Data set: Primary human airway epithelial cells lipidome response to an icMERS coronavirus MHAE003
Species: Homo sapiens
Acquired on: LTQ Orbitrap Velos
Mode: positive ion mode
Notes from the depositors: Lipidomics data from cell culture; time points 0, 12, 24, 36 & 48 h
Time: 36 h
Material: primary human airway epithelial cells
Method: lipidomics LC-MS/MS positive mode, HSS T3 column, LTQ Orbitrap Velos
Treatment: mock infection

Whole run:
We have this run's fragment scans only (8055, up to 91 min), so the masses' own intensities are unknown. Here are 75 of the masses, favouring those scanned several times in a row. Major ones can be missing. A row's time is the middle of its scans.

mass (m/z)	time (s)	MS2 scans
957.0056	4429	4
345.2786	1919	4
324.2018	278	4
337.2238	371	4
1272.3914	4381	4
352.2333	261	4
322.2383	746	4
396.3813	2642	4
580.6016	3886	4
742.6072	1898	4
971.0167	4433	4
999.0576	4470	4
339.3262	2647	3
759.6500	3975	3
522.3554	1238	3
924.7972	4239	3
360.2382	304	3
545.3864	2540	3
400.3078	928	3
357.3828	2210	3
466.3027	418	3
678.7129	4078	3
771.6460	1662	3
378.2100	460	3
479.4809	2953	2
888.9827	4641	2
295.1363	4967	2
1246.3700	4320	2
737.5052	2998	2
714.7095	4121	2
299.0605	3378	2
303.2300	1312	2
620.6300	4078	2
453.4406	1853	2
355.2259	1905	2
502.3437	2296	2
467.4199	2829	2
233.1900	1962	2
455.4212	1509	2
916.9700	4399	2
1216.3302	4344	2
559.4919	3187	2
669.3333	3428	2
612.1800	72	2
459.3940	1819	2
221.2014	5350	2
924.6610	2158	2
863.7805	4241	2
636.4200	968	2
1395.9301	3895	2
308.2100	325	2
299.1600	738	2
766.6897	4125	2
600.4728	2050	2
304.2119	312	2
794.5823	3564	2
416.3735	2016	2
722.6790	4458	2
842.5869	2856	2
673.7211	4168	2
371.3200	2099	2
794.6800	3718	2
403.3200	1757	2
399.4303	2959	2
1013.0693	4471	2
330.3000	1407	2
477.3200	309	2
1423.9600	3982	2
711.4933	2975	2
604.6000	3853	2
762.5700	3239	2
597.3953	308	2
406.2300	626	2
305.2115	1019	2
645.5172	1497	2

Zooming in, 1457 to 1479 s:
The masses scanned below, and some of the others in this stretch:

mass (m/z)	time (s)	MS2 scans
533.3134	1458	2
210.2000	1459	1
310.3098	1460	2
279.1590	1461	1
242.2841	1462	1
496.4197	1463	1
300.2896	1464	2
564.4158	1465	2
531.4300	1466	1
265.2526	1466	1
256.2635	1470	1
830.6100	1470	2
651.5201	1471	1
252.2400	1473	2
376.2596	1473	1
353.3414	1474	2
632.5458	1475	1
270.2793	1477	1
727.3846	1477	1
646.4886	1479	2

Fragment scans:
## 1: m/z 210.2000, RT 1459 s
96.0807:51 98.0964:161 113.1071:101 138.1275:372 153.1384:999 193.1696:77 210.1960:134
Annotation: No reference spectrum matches. No confident formula.

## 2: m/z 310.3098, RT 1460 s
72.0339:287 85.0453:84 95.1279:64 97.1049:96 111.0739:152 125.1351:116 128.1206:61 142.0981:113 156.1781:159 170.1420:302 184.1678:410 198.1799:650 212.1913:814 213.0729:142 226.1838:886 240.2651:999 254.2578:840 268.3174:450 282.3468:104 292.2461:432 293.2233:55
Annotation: Ion formula probably C20H40NO+. Some main peaks are unassigned, so the spectrum may be mixed.

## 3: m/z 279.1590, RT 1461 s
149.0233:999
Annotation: Formula C16H22O4, ion [M+H]+. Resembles Dibutyl phthalate (CCCCOC(=O)c1ccccc1C(=O)OCCCC) but not peak for peak; possibly an isomer. Class: Benzenoids / Benzene and substituted derivatives.
Fragment ions: 149.0233 C8H5O3+ (C8H18O lost)

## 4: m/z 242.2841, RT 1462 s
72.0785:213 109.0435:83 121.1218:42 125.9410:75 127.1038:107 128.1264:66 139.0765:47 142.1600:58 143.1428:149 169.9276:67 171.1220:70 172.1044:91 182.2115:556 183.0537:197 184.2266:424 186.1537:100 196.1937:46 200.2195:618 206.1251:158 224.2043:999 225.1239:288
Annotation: Ion formula probably C16H36N+. Some main peaks are unassigned, so the spectrum may be mixed.

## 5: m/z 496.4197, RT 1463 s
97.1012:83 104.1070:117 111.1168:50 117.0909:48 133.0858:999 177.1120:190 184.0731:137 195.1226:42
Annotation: Likely formula C26H54O7 ([M+NH4]+, ion C26H58NO7+). Likely class: Organooxygen compounds.
Ranked candidates for C26H54O7 [M+NH4]+: 3,6,9,12,15,18-Hexaoxadotriacontan-1-ol, CCCCCCCCCCCCCCOCCOCCOCCOCCOCCOCCO, p=41%; CCCCCCCCCCCCC(C)OCCOCCOCCOCCOCCOCCO (in silico), p=7%; other, p=52%
Fragment ions: 195.1226 C8H19O5+; 117.0909 C6H13O2+; 111.1168 C8H15+; 97.1012 C7H13+

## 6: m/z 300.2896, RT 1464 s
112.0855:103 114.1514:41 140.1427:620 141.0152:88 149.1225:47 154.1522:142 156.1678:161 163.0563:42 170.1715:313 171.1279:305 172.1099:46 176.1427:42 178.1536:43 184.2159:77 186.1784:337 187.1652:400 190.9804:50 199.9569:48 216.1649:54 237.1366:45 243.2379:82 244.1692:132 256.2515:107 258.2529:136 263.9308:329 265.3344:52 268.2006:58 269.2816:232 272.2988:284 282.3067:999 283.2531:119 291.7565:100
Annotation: The ion is C18H38NO2+. Some main peaks are unassigned, so the spectrum may be mixed.

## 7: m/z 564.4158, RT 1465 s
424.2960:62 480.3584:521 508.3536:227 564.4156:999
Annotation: Ion formula probably C35H54N3O3+.
Fragment ions: 564.4156 precursor; 508.3536 C31H46N3O3+ (C4H8 lost); 480.3584 C30H46N3O2+ (C5H8O lost); 424.2960 C26H38N3O2+ (C9H16O lost)

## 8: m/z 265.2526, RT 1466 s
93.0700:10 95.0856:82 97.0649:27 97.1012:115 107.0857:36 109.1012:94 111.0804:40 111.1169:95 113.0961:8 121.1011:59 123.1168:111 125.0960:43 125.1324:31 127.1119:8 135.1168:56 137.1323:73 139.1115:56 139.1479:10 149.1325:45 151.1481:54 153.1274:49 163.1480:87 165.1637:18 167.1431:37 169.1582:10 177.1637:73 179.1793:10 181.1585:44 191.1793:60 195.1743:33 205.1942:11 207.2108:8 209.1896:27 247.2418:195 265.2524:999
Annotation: The ion is C18H33O+. Likely class: Fatty Acyls.
Fragment ions: 265.2524 precursor; 247.2418 C18H31+ (H2O lost); 209.1896 C14H25O+ (C4H8 lost); 207.2108 C15H27+ (C3H6O lost); 205.1942 C15H25+ (C3H8O lost); 195.1743 C13H23O+ (C5H10 lost); 191.1793 C14H23+ (C4H10O lost); 181.1585 C12H21O+ (C6H12 lost); 179.1793 C13H23+ (C5H10O lost); 177.1637 C13H21+ (C5H12O lost); 169.1582 C11H21O+ (C7H12 lost); 167.1431 C11H19O+ (C7H14 lost); 165.1637 C12H21+ (C6H12O lost); 163.1480 C12H19+ (C6H14O lost); 153.1274 C10H17O+ (C8H16 lost); 151.1481 C11H19+ (C7H14O lost); 149.1325 C11H17+ (C7H16O lost); 139.1479 C10H19+ (C8H14O lost); 139.1115 C9H15O+ (C9H18 lost); 137.1323 C10H17+ (C8H16O lost); 135.1168 C10H15+ (C8H18O lost); 127.1119 C8H15O+ (C10H18 lost); 125.1324 C9H17+ (C9H16O lost); 125.0960 C8H13O+ (C10H20 lost); 123.1168 C9H15+ (C9H18O lost); 121.1011 C9H13+ (C9H20O lost); 113.0961 C7H13O+ (C11H20 lost); 111.1169 C8H15+ (C10H18O lost); 111.0804 C7H11O+ (C11H22 lost); 109.1012 C8H13+ (C10H20O lost); 107.0857 C8H11+ (C10H22O lost); 97.1012 C7H13+ (C11H20O lost); 97.0649 C6H9O+ (C12H24 lost); 95.0856 C7H11+ (C11H22O lost); 93.0700 C7H9+ (C11H24O lost)

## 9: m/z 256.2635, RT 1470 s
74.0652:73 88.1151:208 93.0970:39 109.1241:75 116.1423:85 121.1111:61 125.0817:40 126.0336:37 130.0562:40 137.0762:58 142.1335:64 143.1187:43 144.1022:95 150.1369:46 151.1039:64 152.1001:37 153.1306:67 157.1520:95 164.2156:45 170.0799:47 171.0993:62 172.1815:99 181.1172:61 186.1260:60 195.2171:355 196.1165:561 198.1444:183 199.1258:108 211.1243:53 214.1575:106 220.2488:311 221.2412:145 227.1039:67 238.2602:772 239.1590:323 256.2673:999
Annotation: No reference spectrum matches. No confident formula. By mass alone: 116.1423 C7H18N+.

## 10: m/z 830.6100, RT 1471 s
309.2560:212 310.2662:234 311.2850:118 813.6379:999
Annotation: Ion formula probably C42H86NO14+. What was isolated is the M+2 isotope of that ion.

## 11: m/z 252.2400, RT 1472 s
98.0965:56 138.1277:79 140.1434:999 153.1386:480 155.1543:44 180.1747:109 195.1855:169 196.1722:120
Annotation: Likely formula C15H29N3 ([M+H]+, ion C15H30N3+).
Fragment ions: 195.1855 C12H23N2+ (C3H7N lost); 180.1747 C12H22N+ (C3H8N2 lost); 155.1543 C9H19N2+ (C6H11N lost); 153.1386 C9H17N2+ (C6H13N lost); 140.1434 C9H18N+ (C6H12N2 lost); 138.1277 C9H16N+ (C6H14N2 lost); 98.0965 C6H12N+ (C9H18N2 lost)

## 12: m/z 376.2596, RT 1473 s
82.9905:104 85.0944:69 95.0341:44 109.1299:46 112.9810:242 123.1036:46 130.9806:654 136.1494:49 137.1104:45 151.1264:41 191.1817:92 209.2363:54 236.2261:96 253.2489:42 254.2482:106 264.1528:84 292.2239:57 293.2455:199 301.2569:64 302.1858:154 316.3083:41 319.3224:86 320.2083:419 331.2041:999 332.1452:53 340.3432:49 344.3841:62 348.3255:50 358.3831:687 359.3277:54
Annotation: Ion formula probably C21H34N3O3+. A better scan would help confirm this.

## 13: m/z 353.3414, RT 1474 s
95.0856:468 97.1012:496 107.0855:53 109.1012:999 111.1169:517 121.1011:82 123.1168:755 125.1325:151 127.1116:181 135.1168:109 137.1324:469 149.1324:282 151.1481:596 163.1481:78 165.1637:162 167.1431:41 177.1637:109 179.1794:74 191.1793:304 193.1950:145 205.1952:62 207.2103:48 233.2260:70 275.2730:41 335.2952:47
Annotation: Likely formula C23H44O2 ([M+H]+, ion C23H45O2+).
Fragment ions: 275.2730 C20H35+; 207.2103 C15H27+ (C8H18O2 lost); 193.1950 C14H25+ (C9H20O2 lost); 191.1793 C14H23+; 179.1794 C13H23+ (C10H22O2 lost); 177.1637 C13H21+; 167.1431 C11H19O+ (C12H26O lost); 165.1637 C12H21+ (C11H24O2 lost); 163.1481 C12H19+; 151.1481 C11H19+; 149.1324 C11H17+; 137.1324 C10H17+; 135.1168 C10H15+; 127.1116 C8H15O+; 125.1325 C9H17+; 123.1168 C9H15+; 121.1011 C9H13+; 111.1169 C8H15+; 109.1012 C8H13+; 107.0855 C8H11+; 97.1012 C7H13+; 95.0856 C7H11+

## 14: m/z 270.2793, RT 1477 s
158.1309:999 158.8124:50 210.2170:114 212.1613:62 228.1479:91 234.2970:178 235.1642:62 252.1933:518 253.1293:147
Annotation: The ion is C17H36NO+. A better scan would help confirm this. Some main peaks are unassigned, so the spectrum may be mixed.

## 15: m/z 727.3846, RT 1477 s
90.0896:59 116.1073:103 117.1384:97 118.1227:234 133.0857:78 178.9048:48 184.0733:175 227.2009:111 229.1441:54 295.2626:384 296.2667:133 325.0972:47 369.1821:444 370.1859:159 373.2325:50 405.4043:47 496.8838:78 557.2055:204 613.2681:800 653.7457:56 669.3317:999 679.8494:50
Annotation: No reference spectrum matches. No confident formula. By mass alone: 118.1227 C6H16NO+, 117.1384 C6H17N2+.

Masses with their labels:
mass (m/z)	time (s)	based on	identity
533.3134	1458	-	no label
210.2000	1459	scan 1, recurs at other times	no label (perhaps background, or a peak's tail)
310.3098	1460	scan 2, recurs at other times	tentatively C20H40NO+ (the spectrum may be mixed) (perhaps background, or a peak's tail)
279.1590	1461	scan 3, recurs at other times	tentatively Dibutyl phthalate or an isomer, C16H22O4 [M+H]+, usually a lab contaminant (perhaps background, or a peak's tail)
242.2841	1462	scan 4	tentatively C16H36N+ (the spectrum may be mixed)
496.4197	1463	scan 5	probably C26H54O7 [M+NH4]+
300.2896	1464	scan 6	probably C18H38NO2+ (the spectrum may be mixed)
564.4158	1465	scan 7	tentatively C35H54N3O3+
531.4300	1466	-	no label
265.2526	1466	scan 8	C18H33O+
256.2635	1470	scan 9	no label
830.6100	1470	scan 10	perhaps an isotope peak of C42H86NO14+
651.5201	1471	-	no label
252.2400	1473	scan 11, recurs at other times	probably C15H29N3 [M+H]+ (perhaps background, or a peak's tail)
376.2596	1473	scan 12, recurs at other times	tentatively C21H34N3O3+ (perhaps background, or a peak's tail)
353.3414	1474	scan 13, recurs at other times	probably C23H44O2 [M+H]+ (perhaps background, or a peak's tail)
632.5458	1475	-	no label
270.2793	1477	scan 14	probably C17H36NO+ (the spectrum may be mixed)
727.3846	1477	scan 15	no label
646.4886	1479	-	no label